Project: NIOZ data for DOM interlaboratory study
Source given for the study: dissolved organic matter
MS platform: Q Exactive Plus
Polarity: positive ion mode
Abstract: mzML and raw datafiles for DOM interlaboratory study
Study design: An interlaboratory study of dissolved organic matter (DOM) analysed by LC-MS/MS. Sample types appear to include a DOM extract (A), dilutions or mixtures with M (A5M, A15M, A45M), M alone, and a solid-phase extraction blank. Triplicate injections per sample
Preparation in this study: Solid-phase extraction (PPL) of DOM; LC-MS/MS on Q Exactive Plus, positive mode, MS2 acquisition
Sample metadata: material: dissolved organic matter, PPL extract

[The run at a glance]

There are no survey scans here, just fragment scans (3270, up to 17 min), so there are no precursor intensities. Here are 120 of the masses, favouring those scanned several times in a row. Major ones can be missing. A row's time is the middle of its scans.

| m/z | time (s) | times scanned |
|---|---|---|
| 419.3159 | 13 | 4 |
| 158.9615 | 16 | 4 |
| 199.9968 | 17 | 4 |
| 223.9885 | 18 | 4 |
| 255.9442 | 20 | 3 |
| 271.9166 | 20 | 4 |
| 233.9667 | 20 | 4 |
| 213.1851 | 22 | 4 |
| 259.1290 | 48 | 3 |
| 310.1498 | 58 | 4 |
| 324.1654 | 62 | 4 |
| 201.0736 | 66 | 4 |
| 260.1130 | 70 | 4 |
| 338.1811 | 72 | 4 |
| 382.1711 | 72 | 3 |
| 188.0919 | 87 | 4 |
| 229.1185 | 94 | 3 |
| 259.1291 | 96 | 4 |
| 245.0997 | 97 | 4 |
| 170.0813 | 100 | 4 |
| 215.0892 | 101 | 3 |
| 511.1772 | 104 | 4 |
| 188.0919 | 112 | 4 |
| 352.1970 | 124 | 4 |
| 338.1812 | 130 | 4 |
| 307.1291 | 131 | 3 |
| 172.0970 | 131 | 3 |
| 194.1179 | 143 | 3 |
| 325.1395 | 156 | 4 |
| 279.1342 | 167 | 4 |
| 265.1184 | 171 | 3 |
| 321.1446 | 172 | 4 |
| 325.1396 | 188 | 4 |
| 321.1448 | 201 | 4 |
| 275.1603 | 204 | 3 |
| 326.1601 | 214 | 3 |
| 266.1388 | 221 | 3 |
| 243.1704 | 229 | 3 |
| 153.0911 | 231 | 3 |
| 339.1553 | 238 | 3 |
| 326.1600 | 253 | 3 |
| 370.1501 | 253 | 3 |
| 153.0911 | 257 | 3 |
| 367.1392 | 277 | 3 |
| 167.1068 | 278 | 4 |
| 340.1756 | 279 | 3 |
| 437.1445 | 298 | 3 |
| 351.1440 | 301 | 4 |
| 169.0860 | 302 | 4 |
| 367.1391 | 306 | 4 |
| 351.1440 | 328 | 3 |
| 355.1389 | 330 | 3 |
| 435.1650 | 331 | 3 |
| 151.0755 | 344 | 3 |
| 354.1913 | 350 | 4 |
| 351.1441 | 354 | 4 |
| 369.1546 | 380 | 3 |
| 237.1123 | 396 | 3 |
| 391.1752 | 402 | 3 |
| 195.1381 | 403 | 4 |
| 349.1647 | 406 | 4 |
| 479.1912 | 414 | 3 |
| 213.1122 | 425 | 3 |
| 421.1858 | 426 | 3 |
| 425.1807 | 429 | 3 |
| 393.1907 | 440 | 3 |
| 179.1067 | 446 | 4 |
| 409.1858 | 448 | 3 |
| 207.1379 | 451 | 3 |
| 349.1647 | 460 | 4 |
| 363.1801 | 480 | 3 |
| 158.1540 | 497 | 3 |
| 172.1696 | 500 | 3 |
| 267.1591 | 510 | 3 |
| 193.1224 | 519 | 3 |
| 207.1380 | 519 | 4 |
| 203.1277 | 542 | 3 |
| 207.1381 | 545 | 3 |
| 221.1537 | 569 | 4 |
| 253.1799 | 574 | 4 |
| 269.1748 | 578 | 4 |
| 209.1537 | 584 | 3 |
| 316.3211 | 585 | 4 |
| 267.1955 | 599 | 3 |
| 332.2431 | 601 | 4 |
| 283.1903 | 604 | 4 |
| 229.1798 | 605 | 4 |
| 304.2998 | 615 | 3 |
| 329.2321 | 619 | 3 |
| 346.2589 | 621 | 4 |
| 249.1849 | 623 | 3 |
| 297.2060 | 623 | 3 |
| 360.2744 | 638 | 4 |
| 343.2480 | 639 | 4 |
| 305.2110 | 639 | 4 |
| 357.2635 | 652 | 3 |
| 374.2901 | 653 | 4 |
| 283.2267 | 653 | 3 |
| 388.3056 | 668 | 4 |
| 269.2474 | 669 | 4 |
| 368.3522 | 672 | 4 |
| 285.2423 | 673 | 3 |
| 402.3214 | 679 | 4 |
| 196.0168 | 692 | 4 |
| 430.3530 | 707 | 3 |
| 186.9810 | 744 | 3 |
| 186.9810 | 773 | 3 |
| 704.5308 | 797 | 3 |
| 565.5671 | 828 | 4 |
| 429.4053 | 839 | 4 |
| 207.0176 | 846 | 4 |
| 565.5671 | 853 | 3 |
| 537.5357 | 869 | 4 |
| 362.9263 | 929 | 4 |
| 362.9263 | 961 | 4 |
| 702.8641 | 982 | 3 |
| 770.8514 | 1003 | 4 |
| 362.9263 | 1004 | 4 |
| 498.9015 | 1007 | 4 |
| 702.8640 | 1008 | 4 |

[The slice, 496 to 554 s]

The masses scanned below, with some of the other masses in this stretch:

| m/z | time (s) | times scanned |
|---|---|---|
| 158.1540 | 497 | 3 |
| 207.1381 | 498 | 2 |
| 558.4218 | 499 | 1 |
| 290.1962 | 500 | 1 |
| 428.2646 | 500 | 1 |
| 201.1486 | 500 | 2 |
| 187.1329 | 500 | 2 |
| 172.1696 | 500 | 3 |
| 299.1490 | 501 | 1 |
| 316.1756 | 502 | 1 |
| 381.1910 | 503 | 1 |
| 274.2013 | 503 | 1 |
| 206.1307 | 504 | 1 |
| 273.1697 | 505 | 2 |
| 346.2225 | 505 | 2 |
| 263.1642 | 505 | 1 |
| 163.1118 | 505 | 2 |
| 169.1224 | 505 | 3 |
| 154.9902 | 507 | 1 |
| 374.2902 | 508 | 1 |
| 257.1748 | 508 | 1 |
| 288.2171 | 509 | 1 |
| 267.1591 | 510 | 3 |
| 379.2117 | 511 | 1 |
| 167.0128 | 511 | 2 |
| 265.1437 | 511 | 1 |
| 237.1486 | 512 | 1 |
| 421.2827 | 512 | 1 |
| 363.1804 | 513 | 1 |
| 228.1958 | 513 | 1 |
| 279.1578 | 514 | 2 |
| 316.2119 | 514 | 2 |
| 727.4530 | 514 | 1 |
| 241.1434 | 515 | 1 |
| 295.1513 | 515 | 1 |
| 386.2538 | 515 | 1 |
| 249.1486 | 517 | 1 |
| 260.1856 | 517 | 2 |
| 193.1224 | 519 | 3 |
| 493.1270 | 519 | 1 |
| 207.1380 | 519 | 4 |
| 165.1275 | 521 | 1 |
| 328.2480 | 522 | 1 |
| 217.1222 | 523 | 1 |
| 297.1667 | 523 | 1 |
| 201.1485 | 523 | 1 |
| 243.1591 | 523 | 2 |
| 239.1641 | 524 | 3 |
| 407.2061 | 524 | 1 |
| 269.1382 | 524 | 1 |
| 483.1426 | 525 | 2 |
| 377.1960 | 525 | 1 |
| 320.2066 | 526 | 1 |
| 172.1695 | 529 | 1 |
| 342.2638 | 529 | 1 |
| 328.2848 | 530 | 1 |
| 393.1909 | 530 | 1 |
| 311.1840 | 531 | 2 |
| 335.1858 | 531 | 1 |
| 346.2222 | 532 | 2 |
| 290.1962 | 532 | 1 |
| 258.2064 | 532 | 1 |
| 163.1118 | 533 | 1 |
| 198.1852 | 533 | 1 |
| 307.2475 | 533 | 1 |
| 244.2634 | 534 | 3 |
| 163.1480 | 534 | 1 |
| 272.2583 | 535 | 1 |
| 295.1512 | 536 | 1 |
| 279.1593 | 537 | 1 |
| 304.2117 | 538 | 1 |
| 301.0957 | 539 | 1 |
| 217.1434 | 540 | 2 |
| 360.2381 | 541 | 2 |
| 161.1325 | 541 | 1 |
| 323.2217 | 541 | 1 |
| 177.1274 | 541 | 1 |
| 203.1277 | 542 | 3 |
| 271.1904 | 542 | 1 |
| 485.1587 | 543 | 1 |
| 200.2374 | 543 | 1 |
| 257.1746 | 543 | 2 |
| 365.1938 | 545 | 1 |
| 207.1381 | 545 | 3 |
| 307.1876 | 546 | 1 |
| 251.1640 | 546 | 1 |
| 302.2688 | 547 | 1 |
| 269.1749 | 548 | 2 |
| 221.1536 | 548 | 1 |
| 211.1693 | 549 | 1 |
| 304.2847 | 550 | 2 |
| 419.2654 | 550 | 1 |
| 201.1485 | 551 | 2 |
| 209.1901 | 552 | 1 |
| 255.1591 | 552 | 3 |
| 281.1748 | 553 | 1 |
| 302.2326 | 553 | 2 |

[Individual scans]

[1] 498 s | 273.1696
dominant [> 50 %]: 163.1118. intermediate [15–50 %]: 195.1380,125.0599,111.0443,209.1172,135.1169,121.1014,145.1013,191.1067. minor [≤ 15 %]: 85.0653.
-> Likely formula C14H24O5 ([M+H]+, ion C14H25O5+).
Annotated peaks:
- 85.0653 = C5H9O+
- 111.0443 = C6H7O2+
- 121.1014 = C9H13+
- 125.0599 = C7H9O2+
- 135.1169 = C10H15+
- 145.1013 = C11H13+
- 163.1118 = C11H15O+
- 191.1067 = C12H15O2+
- 195.1380 = C12H19O2+ (loss of C2H6O3)
- 209.1172 = C12H17O3+

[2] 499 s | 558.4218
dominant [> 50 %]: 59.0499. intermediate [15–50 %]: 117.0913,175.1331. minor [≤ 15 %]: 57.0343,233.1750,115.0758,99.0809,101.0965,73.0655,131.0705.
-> [M+NH4]+ of C27H56O10: PPG (9), CC(O)COC(C)COC(C)COC(C)COC(C)COC(C)COC(C)COC(C)COC(C)CO.
Annotated peaks:
- 57.0343 = C3H5O+
- 59.0499 = C3H7O+
- 115.0758 = C6H11O2+
- 117.0913 = C6H13O2+
- 175.1331 = C9H19O3+
- 233.1750 = C12H25O4+
Chance of each structure for C27H56O10 [M+NH4]+:
- 0.97 PPG (9), CC(O)COC(C)COC(C)COC(C)COC(C)COC(C)COC(C)COC(C)COC(C)CO
- 0.03 not listed

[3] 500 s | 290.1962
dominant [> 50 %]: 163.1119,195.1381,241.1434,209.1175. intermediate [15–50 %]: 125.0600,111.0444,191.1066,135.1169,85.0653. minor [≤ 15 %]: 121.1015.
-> Comes out with scan 1, and together they fit one molecule, C14H24O5, as [M+H]+ there and [M+NH4]+ here. That would make the ion C14H28NO5+.
Annotated peaks:
- 85.0653 = C5H9O+
- 111.0444 = C6H7O2+
- 121.1015 = C9H13+
- 125.0600 = C7H9O2+
- 135.1169 = C10H15+
- 163.1119 = C11H15O+
- 191.1066 = C12H15O2+
- 195.1381 = C12H19O2+
- 209.1175 = C12H17O3+
- 241.1434 = C13H21O4+

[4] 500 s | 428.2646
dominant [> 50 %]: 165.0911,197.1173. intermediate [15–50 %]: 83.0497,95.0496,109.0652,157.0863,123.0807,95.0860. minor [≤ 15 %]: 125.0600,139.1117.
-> Likely formula C22H37NO7 ([M+H]+, ion C22H38NO7+).
Annotated peaks:
- 83.0497 = C5H7O+
- 95.0496 = C6H7O+
- 95.0860 = C7H11+
- 109.0652 = C7H9O+
- 123.0807 = C8H11O+
- 125.0600 = C7H9O2+
- 139.1117 = C9H15O+
- 157.0863 = C8H13O3+
- 165.0911 = C10H13O2+
- 197.1173 = C11H17O3+

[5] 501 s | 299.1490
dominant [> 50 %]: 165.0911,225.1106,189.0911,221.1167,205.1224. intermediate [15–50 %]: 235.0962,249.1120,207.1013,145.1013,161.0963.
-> Likely formula C15H22O6 ([M+H]+, ion C15H23O6+).
Annotated peaks:
- 145.1013 = C11H13+
- 161.0963 = C11H13O+
- 165.0911 = C10H13O2+
- 189.0911 = C12H13O2+
- 205.1224 = C13H17O2+ (loss of C2H6O4)
- 207.1013 = C12H15O3+ (loss of C3H8O3)
- 249.1120 = C14H17O4+

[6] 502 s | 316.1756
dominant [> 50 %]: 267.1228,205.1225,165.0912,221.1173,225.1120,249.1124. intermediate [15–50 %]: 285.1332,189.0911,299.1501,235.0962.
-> Comes out with scan 5, and together they fit one molecule, C15H22O6, as [M+H]+ there and [M+NH4]+ here. That would make the ion C15H26NO6+.
Annotated peaks:
- 165.0912 = C10H13O2+
- 189.0911 = C12H13O2+
- 205.1225 = C13H17O2+
- 221.1173 = C13H17O3+
- 225.1120 = C12H17O4+ (loss of C3H9NO2)
- 235.0962 = C13H15O4+
- 249.1124 = C14H17O4+
- 267.1228 = C14H19O5+
- 285.1332 = C14H21O6+ (loss of CH5N)
- 299.1501 = C15H23O6+ (loss of NH3)

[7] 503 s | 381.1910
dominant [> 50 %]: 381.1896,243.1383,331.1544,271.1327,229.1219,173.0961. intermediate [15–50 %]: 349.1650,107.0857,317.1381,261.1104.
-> Likely formula C20H28O7 ([M+H]+, ion C20H29O7+).
Annotated peaks:
- 107.0857 = C8H11+
- 173.0961 = C12H13O+
- 243.1383 = C16H19O2+
- 271.1327 = C17H19O3+
- 331.1544 = C19H23O5+
- 349.1650 = C19H25O6+ (loss of CH4O)
- 381.1896 = C20H29O7+ (precursor)

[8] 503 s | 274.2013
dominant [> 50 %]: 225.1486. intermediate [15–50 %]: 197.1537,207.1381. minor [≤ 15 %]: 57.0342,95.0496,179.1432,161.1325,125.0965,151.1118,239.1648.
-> Likely formula C14H24O4 ([M+NH4]+, ion C14H28NO4+).
Annotated peaks:
- 57.0342 = C3H5O+
- 95.0496 = C6H7O+
- 125.0965 = C8H13O+
- 161.1325 = C12H17+
- 179.1432 = C12H19O+
- 197.1537 = C12H21O2+ (loss of C2H7NO2)
- 207.1381 = C13H19O2+
- 225.1486 = C13H21O3+

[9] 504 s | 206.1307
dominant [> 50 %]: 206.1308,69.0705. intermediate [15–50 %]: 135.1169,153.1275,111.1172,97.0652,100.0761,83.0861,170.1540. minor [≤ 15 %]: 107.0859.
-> Precursor loses HCl to 170.1540. Fragments with one fitting formula: 170.1540 C10H20NO+, 153.1275 C10H17O+, 135.1169 C10H15+, 111.1172 C8H15+, 107.0859 C8H11+, 100.0761 C5H10NO+, 97.0652 C6H9O+, 83.0861 C6H11+, 69.0705 C5H9+.

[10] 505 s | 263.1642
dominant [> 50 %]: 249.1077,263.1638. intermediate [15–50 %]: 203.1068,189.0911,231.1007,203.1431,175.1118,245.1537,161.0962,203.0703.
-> Composition C16H23O3+; not identified further.
Annotated peaks:
- 161.0962 = C11H13O+
- 175.1118 = C12H15O+ (loss of C4H8O2)
- 189.0911 = C12H13O2+ (loss of C4H10O)
- 203.1068 = C13H15O2+ (loss of C3H8O)
- 203.1431 = C14H19O+ (loss of C2H4O2)
- 245.1537 = C16H21O2+ (loss of H2O)
- 263.1638 = C16H23O3+ (precursor)

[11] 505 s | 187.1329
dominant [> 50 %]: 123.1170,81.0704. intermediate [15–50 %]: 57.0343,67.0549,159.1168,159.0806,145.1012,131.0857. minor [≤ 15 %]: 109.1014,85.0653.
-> Likely formula C10H18O3 ([M+H]+, ion C10H19O3+).
Annotated peaks:
- 57.0343 = C3H5O+
- 67.0549 = C5H7+
- 81.0704 = C6H9+
- 85.0653 = C5H9O+
- 109.1014 = C8H13+ (loss of C2H6O3)
- 123.1170 = C9H15+ (loss of CH2O2 + H2O)

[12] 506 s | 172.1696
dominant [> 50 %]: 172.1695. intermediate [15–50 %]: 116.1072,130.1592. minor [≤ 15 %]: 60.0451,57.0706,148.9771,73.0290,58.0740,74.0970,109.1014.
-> [M+H]+ of C10H21NO; best candidate, uncertain: N,N-Dibutylacetamide, CCCCN(CCCC)C(C)=O.
Annotated peaks:
- 57.0706 = C4H9+
- 60.0451 = C2H6NO+
- 74.0970 = C4H12N+ (loss of C6H10O)
- 109.1014 = C8H13+
- 116.1072 = C6H14NO+ (loss of C4H8)
- 130.1592 = C8H20N+ (loss of C2H2O)
- 172.1695 = C10H22NO+ (precursor)
Chance of each structure for C10H21NO [M+H]+:
- 0.64 N,N-Dibutylacetamide, CCCCN(CCCC)C(C)=O
- 0.36 not listed

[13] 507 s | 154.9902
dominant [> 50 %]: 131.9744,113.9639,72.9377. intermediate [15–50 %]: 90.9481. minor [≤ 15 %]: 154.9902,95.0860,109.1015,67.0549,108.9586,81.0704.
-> Reads as inorganic or metal-containing ion.

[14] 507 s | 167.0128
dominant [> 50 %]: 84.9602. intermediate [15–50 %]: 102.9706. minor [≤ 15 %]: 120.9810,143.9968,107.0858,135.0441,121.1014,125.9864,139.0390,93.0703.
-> Reads as inorganic or metal-containing ion.

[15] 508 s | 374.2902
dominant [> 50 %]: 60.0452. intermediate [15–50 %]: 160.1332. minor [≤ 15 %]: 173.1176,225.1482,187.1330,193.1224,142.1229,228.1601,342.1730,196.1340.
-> Likely formula C20H39NO5 ([M+H]+, ion C20H40NO5+).
Annotated peaks:
- 60.0452 = C2H6NO+
- 142.1229 = C8H16NO+
- 160.1332 = C8H18NO2+
- 173.1176 = C9H17O3+
- 187.1330 = C10H19O3+
- 193.1224 = C12H17O2+
- 196.1340 = C11H18NO2+
- 228.1601 = C12H22NO3+

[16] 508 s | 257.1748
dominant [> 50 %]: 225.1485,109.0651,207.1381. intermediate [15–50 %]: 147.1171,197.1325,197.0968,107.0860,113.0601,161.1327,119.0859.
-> Likely formula C14H24O4 ([M+H]+, ion C14H25O4+).
Annotated peaks:
- 107.0860 = C8H11+
- 109.0651 = C7H9O+
- 113.0601 = C6H9O2+
- 119.0859 = C9H11+
- 147.1171 = C11H15+
- 161.1327 = C12H17+
- 207.1381 = C13H19O2+
- 225.1485 = C13H21O3+ (loss of CH4O)

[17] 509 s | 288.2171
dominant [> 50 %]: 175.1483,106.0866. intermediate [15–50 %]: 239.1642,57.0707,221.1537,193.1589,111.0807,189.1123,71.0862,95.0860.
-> Composition C15H30NO4+; not identified further.
Annotated peaks:
- 57.0707 = C4H9+
- 71.0862 = C5H11+
- 95.0860 = C7H11+
- 111.0807 = C7H11O+
- 175.1483 = C13H19+
- 189.1123 = C9H17O4+ (loss of C6H13N)
- 193.1589 = C13H21O+
- 221.1537 = C14H21O2+
- 239.1642 = C14H23O3+

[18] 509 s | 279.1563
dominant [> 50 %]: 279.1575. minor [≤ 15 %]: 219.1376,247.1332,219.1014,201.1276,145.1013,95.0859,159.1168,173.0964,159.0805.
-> Tentative composition C14H24NaO4+. Another ion of the same compound would help confirm this.
Annotated peaks:
- 95.0859 = C7H11+
- 145.1013 = C11H13+
- 159.0805 = C11H11O+
- 159.1168 = C12H15+
- 173.0964 = C12H13O+
- 201.1276 = C14H17O+
- 279.1575 = C14H24NaO4+ (precursor)

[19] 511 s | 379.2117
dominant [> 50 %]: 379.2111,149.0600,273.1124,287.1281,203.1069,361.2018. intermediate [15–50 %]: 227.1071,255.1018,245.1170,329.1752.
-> Likely formula C21H30O6 ([M+H]+, ion C21H31O6+).
Annotated peaks:
- 149.0600 = C9H9O2+
- 203.1069 = C13H15O2+
- 245.1170 = C15H17O3+
- 329.1752 = C20H25O4+
- 361.2018 = C21H29O5+ (loss of H2O)
- 379.2111 = C21H31O6+ (precursor)

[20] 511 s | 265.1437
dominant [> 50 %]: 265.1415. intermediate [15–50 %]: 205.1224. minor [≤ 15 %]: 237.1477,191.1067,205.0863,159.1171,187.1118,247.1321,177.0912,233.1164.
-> Precursor loses C2H4O2 to 205.1224. Fragments with one fitting formula: 159.1171 C12H15+.

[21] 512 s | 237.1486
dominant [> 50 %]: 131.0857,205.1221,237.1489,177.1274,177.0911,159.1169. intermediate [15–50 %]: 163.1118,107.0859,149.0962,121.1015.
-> Composition C14H21O3+; not identified further.
Annotated peaks:
- 107.0859 = C8H11+
- 121.1015 = C9H13+
- 131.0857 = C10H11+
- 149.0962 = C10H13O+ (loss of C4H8O2)
- 159.1169 = C12H15+ (loss of C2H6O3)
- 163.1118 = C11H15O+ (loss of C3H6O2)
- 177.0911 = C11H13O2+ (loss of C3H8O)
- 177.1274 = C12H17O+ (loss of C2H4O2)
- 205.1221 = C13H17O2+ (loss of CH4O)
- 237.1489 = C14H21O3+ (precursor)

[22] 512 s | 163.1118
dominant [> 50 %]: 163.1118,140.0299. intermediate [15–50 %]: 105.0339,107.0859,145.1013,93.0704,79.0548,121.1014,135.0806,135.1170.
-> Composition C11H15O+; not identified further.
Annotated peaks:
- 79.0548 = C6H7+ (loss of C5H8O)
- 93.0704 = C7H9+ (loss of C4H6O)
- 105.0339 = C7H5O+ (loss of C4H10)
- 107.0859 = C8H11+ (loss of C3H4O)
- 121.1014 = C9H13+ (loss of C2H2O)
- 135.0806 = C9H11O+ (loss of C2H4)
- 135.1170 = C10H15+ (loss of CO)
- 145.1013 = C11H13+ (loss of H2O)
- 163.1118 = C11H15O+ (precursor)

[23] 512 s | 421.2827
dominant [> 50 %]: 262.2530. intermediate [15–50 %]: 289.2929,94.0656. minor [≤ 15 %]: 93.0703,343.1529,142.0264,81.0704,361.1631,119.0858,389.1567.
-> Tentative composition C20H42N2O5P+. A better scan would help confirm this.
Annotated peaks:
- 81.0704 = C6H9+
- 93.0703 = C7H9+
- 94.0656 = C6H8N+
- 119.0858 = C9H11+
- 142.0264 = C2H9NO4P+
- 262.2530 = C18H32N+

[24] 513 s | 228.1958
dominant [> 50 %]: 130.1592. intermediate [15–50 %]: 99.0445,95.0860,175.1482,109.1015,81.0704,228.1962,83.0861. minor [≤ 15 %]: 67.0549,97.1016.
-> Composition C13H26NO2+; not identified further.
Annotated peaks:
- 67.0549 = C5H7+
- 81.0704 = C6H9+
- 83.0861 = C6H11+
- 95.0860 = C7H11+
- 97.1016 = C7H13+
- 99.0445 = C5H7O2+
- 109.1015 = C8H13+
- 130.1592 = C8H20N+ (loss of C5H6O2)
- 175.1482 = C13H19+ (loss of 2 H2O + NH3)
- 228.1962 = C13H26NO2+ (precursor)

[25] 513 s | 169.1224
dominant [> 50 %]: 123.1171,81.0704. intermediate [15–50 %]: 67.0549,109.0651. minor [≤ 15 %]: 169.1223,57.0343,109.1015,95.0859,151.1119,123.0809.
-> Composition C10H17O2+; not identified further.
Annotated peaks:
- 57.0343 = C3H5O+
- 67.0549 = C5H7+
- 81.0704 = C6H9+ (loss of C4H8O2)
- 95.0859 = C7H11+ (loss of C3H6O2)
- 109.0651 = C7H9O+ (loss of C3H8O)
- 109.1015 = C8H13+ (loss of C2H4O2)
- 123.0809 = C8H11O+ (loss of C2H6O)
- 123.1171 = C9H15+ (loss of CH2O2)
- 151.1119 = C10H15O+ (loss of H2O)
- 169.1223 = C10H17O2+ (precursor)

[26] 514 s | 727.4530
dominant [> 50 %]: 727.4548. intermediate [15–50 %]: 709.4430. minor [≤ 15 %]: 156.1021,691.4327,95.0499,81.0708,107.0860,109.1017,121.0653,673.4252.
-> Candidate ion formulas, none certain: C41H63N2O9+ 0.69. The first would be C41H62N2O9 as [M+H]+. Assuming C41H63N2O9+: fragments: 709.4430 C41H61N2O8+, 691.4327 C41H59N2O7+, 673.4252 C41H57N2O6+, 156.1021 C8H14NO2+, 121.0653 C8H9O+, 109.1017 C8H13+, 107.0860 C8H11+, 95.0499 C6H7O+, 81.0708 C6H9+. Precursor loses H2O to 709.4430, 2 H2O to 691.4327.

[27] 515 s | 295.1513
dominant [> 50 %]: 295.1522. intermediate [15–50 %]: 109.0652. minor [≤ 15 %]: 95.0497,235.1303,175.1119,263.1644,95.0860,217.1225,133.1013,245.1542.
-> Likely formula C14H24O5 ([M+Na]+, ion C14H24NaO5+). Another ion of the same compound would help confirm this.
Annotated peaks:
- 95.0497 = C6H7O+
- 95.0860 = C7H11+
- 109.0652 = C7H9O+
- 133.1013 = C10H13+
- 175.1119 = C12H15O+
- 217.1225 = C14H17O2+
- 235.1303 = C12H20NaO3+ (loss of C2H4O2)
- 295.1522 = C14H24NaO5+ (precursor)

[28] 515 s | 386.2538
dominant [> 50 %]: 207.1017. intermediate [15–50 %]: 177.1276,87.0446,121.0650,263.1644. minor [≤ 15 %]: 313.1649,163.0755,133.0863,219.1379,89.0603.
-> Composition C20H36NO6+; not identified further.
Annotated peaks:
- 87.0446 = C4H7O2+
- 121.0650 = C8H9O+
- 163.0755 = C10H11O2+
- 177.1276 = C12H17O+
- 207.1017 = C12H15O3+
- 313.1649 = C16H25O6+ (loss of C4H11N)

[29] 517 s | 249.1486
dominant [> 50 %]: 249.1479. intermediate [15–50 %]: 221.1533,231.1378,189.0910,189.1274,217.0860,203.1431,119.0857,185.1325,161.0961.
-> Composition C15H21O3+; not identified further.
Annotated peaks:
- 119.0857 = C9H11+
- 161.0961 = C11H13O+ (loss of C4H8O2)
- 185.1325 = C14H17+ (loss of CH2O2 + H2O)
- 189.0910 = C12H13O2+ (loss of C3H8O)
- 189.1274 = C13H17O+ (loss of C2H4O2)
- 203.1431 = C14H19O+ (loss of CH2O2)
- 221.1533 = C14H21O2+ (loss of CO)
- 231.1378 = C15H19O2+ (loss of H2O)
- 249.1479 = C15H21O3+ (precursor)

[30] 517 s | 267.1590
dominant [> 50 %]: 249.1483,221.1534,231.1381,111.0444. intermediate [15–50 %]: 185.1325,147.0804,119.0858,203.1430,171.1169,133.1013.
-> Composition C15H23O4+; not identified further.
Annotated peaks:
- 111.0444 = C6H7O2+
- 119.0858 = C9H11+
- 133.1013 = C10H13+
- 147.0804 = C10H11O+
- 171.1169 = C13H15+
- 185.1325 = C14H17+
- 203.1430 = C14H19O+ (loss of CH2O2 + H2O)
- 221.1534 = C14H21O2+ (loss of CH2O2)
- 231.1381 = C15H19O2+ (loss of 2 H2O)
- 249.1483 = C15H21O3+ (loss of H2O)

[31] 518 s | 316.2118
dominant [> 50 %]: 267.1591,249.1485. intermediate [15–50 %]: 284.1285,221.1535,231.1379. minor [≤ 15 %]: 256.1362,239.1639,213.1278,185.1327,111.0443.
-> Likely formula C16H26O5 ([M+NH4]+, ion C16H30NO5+).
Annotated peaks:
- 111.0443 = C6H7O2+
- 185.1327 = C14H17+
- 213.1278 = C15H17O+
- 221.1535 = C14H21O2+
- 231.1379 = C15H19O2+
- 249.1485 = C15H21O3+
- 267.1591 = C15H23O4+

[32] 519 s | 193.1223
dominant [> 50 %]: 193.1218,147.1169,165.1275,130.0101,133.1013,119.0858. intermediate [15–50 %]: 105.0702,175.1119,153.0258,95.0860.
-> Composition C12H17O2+; not identified further.
Annotated peaks:
- 95.0860 = C7H11+ (loss of C5H6O2)
- 105.0702 = C8H9+ (loss of C4H8O2)
- 119.0858 = C9H11+ (loss of C3H6O2)
- 133.1013 = C10H13+ (loss of C2H4O2)
- 147.1169 = C11H15+ (loss of CH2O2)
- 165.1275 = C11H17O+ (loss of CO)
- 175.1119 = C12H15O+ (loss of H2O)
- 193.1218 = C12H17O2+ (precursor)

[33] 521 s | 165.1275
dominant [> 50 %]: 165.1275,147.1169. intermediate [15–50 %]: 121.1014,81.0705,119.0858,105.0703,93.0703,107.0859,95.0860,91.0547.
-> Composition C11H17O+; not identified further. Likely class: Organooxygen compounds. May be an in-source fragment.
Annotated peaks:
- 81.0705 = C6H9+ (loss of C5H8O)
- 91.0547 = C7H7+ (loss of C4H10O)
- 93.0703 = C7H9+ (loss of C4H8O)
- 95.0860 = C7H11+ (loss of C4H6O)
- 105.0703 = C8H9+ (loss of C3H8O)
- 107.0859 = C8H11+ (loss of C3H6O)
- 119.0858 = C9H11+ (loss of C2H6O)
- 121.1014 = C9H13+ (loss of C2H4O)
- 147.1169 = C11H15+ (loss of H2O)
- 165.1275 = C11H17O+ (precursor)

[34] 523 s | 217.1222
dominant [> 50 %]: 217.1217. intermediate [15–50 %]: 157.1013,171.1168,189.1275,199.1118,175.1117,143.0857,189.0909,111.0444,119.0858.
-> Composition C14H17O2+; not identified further.
Annotated peaks:
- 111.0444 = C6H7O2+
- 119.0858 = C9H11+ (loss of C5H6O2)
- 143.0857 = C11H11+ (loss of C3H6O2)
- 157.1013 = C12H13+ (loss of C2H4O2)
- 171.1168 = C13H15+ (loss of CH2O2)
- 175.1117 = C12H15O+ (loss of C2H2O)
- 189.0909 = C12H13O2+ (loss of C2H4)
- 189.1275 = C13H17O+ (loss of CO)
- 199.1118 = C14H15O+ (loss of H2O)
- 217.1217 = C14H17O2+ (precursor)

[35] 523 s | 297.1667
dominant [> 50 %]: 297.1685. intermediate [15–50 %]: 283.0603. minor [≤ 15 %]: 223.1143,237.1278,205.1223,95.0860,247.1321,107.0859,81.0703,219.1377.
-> Tentative composition C14H26NaO5+. Another ion of the same compound would help confirm this.
Annotated peaks:
- 81.0703 = C6H9+
- 95.0860 = C7H11+
- 107.0859 = C8H11+
- 205.1223 = C13H17O2+
- 219.1377 = C14H19O2+
- 297.1685 = C14H26NaO5+ (precursor)

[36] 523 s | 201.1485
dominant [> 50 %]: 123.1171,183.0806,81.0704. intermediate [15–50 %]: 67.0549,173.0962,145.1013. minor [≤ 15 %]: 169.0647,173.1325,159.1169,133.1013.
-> Likely formula C11H20O3 ([M+H]+, ion C11H21O3+).
Annotated peaks:
- 67.0549 = C5H7+
- 81.0704 = C6H9+
- 123.1171 = C9H15+ (loss of C2H6O3)
- 133.1013 = C10H13+

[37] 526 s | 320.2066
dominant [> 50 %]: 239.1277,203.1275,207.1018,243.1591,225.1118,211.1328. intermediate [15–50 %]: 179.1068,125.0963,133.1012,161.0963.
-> Likely formula C15H26O6 ([M+NH4]+, ion C15H30NO6+).
Annotated peaks:
- 125.0963 = C8H13O+
- 133.1012 = C10H13+
- 161.0963 = C11H13O+
- 203.1275 = C10H19O4+
- 207.1018 = C12H15O3+
- 211.1328 = C12H19O3+
- 225.1118 = C12H17O4+
- 239.1277 = C13H19O4+
- 243.1591 = C13H23O4+ (loss of C2H7NO2)

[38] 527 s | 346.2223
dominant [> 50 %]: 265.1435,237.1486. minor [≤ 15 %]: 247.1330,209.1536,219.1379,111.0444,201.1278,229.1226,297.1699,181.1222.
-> Likely formula C17H28O6 ([M+NH4]+, ion C17H32NO6+).
Annotated peaks:
- 111.0444 = C6H7O2+
- 181.1222 = C11H17O2+
- 201.1278 = C14H17O+
- 209.1536 = C13H21O2+
- 219.1379 = C14H19O2+
- 229.1226 = C15H17O2+
- 237.1486 = C14H21O3+
- 247.1330 = C15H19O3+
- 265.1435 = C15H21O4+
- 297.1699 = C16H25O5+

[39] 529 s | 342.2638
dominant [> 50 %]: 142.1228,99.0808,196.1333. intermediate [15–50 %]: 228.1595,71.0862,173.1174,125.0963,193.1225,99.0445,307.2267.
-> Tentative composition C19H36NO4+.
Annotated peaks:
- 71.0862 = C5H11+
- 99.0445 = C5H7O2+
- 99.0808 = C6H11O+
- 125.0963 = C8H13O+
- 142.1228 = C8H16NO+
- 173.1174 = C9H17O3+
- 196.1333 = C11H18NO2+
- 228.1595 = C12H22NO3+

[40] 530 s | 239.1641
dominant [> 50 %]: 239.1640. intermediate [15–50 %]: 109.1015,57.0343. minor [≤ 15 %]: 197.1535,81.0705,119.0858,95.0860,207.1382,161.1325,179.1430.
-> Composition C14H23O3+; not identified further.
Annotated peaks:
- 57.0343 = C3H5O+
- 81.0705 = C6H9+
- 95.0860 = C7H11+
- 109.1015 = C8H13+
- 119.0858 = C9H11+
- 161.1325 = C12H17+ (loss of C2H6O3)
- 179.1430 = C12H19O+ (loss of C2H4O2)
- 197.1535 = C12H21O2+ (loss of C2H2O)
- 207.1382 = C13H19O2+ (loss of CH4O)
- 239.1640 = C14H23O3+ (precursor)

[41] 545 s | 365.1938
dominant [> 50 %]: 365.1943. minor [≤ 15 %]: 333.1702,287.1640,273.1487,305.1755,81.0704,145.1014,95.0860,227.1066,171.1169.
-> Likely formula C18H30O6 ([M+Na]+, ion C18H30NaO6+). Another ion of the same compound would help confirm this.
Annotated peaks:
- 81.0704 = C6H9+
- 95.0860 = C7H11+
- 145.1014 = C11H13+
- 171.1169 = C13H15+
- 227.1066 = C15H15O2+
- 273.1487 = C17H21O3+
- 305.1755 = C18H25O4+
- 365.1943 = C18H30NaO6+ (precursor)

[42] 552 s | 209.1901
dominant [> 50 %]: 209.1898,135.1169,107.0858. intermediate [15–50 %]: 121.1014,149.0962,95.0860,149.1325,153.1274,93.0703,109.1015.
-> Likely formula C14H24O ([M+H]+, ion C14H25O+).
Annotated peaks:
- 93.0703 = C7H9+
- 95.0860 = C7H11+
- 107.0858 = C8H11+
- 109.1015 = C8H13+
- 121.1014 = C9H13+ (loss of C5H12O)
- 135.1169 = C10H15+ (loss of C4H10O)
- 149.1325 = C11H17+ (loss of C3H8O)
- 153.1274 = C10H17O+ (loss of C4H8)
- 209.1898 = C14H25O+ (precursor)

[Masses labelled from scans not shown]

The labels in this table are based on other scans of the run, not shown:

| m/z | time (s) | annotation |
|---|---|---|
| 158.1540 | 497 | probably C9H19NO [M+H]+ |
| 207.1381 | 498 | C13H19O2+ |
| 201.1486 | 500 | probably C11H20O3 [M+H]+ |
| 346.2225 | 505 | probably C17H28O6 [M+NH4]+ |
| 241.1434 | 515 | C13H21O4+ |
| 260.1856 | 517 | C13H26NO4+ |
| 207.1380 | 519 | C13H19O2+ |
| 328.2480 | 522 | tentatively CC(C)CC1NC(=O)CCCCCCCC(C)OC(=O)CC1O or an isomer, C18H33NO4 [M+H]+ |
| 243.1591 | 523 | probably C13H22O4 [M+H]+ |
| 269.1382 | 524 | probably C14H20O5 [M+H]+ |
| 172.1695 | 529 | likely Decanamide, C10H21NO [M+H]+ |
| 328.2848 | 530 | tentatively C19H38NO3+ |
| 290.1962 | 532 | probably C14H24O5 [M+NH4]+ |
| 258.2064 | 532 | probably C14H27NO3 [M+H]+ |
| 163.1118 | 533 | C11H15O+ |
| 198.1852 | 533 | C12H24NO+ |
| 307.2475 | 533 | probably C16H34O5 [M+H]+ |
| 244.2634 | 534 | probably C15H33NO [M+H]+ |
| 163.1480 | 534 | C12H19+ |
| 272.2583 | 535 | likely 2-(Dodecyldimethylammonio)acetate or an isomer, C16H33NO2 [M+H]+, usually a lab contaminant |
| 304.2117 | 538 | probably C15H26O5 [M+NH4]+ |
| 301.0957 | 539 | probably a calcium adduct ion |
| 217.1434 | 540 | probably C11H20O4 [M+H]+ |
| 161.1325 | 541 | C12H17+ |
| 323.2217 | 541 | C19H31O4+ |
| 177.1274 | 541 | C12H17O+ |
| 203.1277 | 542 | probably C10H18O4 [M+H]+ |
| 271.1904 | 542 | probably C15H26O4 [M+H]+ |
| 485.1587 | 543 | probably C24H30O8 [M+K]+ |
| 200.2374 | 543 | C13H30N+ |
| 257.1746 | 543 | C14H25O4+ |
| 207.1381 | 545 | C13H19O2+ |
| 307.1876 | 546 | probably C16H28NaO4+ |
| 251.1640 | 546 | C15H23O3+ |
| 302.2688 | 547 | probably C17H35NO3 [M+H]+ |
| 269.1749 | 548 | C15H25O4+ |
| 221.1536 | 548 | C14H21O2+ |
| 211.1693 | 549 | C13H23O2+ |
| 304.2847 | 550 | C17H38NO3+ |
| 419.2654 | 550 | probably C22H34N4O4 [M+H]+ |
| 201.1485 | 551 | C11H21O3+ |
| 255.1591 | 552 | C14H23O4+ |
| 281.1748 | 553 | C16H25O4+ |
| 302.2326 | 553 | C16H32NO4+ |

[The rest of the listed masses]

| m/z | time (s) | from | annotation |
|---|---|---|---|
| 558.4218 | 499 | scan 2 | PPG (9), C27H56O10 [M+NH4]+, usually a lab contaminant |
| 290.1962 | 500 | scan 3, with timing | probably [M+NH4]+ of the molecule that gives 273.1697 (C14H24O5) |
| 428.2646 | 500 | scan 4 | probably C22H37NO7 [M+H]+ |
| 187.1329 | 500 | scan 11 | probably C10H18O3 [M+H]+ |
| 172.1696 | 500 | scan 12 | tentatively N,N-Dibutylacetamide, C10H21NO [M+H]+, usually a lab contaminant |
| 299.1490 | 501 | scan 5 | probably C15H22O6 [M+H]+ |
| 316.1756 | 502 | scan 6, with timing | probably [M+NH4]+ of the molecule that gives 299.1490 (C15H22O6) |
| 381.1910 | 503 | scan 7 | probably C20H28O7 [M+H]+ |
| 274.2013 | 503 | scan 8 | probably C14H24O4 [M+NH4]+ |
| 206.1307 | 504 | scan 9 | unlabelled |
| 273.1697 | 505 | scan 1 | probably C14H24O5 [M+H]+ |
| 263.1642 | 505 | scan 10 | C16H23O3+ |
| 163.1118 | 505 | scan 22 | C11H15O+ |
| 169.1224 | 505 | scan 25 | C10H17O2+ |
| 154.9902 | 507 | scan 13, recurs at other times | probably an inorganic or metal-containing ion (perhaps background, or a peak's tail) |
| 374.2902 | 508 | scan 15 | probably C20H39NO5 [M+H]+ |
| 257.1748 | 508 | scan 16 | probably C14H24O4 [M+H]+ |
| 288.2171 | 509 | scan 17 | C15H30NO4+ |
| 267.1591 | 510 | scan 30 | C15H23O4+ |
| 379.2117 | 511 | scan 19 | probably C21H30O6 [M+H]+ |
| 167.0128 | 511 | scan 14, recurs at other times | probably an inorganic or metal-containing ion (perhaps background, or a peak's tail) |
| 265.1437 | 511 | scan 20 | unlabelled |
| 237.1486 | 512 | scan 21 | C14H21O3+ |
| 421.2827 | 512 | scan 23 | tentatively C20H42N2O5P+ |
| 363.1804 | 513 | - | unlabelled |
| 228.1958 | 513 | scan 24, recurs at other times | C13H26NO2+ (perhaps background, or a peak's tail) |
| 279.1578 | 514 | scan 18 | tentatively C14H24NaO4+ |
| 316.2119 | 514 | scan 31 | probably C16H26O5 [M+NH4]+ |
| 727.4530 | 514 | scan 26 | unlabelled |
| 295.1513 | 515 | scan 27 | probably C14H24O5 [M+Na]+ |
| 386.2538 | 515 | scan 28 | C20H36NO6+ |
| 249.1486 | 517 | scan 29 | C15H21O3+ |
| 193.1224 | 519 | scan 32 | C12H17O2+ |
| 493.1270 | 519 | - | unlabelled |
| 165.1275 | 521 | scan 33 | C11H17O+ |
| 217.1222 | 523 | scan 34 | C14H17O2+ |
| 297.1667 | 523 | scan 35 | tentatively C14H26NaO5+ |
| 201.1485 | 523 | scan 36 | probably C11H20O3 [M+H]+ |
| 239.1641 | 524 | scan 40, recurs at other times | C14H23O3+ (perhaps background, or a peak's tail) |
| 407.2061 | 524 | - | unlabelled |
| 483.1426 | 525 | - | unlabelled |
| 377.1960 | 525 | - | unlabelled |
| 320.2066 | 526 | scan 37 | probably C15H26O6 [M+NH4]+ |
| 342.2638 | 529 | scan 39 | tentatively C19H36NO4+ |
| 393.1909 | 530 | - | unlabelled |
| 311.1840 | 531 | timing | probably [M+H-H2O]+ of the molecule that gives 346.2222 (C17H28O6) |
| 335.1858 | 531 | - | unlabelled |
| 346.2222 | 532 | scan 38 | probably C17H28O6 [M+NH4]+ |
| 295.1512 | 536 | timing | probably [M+Na]+ of the molecule that gives 290.1962 (C14H24O5) |
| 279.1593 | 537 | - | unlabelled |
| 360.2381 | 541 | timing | probably [M+NH4]+ of the molecule that gives 365.1938 (C18H30O6) |
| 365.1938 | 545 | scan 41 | probably C18H30O6 [M+Na]+ |
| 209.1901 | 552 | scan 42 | probably C14H24O [M+H]+ |

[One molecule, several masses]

- At 501 s, 2 masses probably come from one molecule, C15H22O6: 299.1490 [M+H]+ and 316.1756 [M+NH4]+.
- At 505 s, 2 masses probably come from one molecule, C14H24O5: 273.1697 [M+H]+ and 290.1962 [M+NH4]+.
- At 532 s, 2 masses probably come from one molecule, C17H28O6: 346.2222 [M+NH4]+ and 311.1840 [M+H-H2O]+.
- At 532 s, 2 masses probably come from one molecule, C14H24O5: 290.1962 [M+NH4]+ and 295.1512 [M+Na]+.
- At 545 s, 2 masses probably come from one molecule, C18H30O6: 365.1938 [M+Na]+ and 360.2381 [M+NH4]+.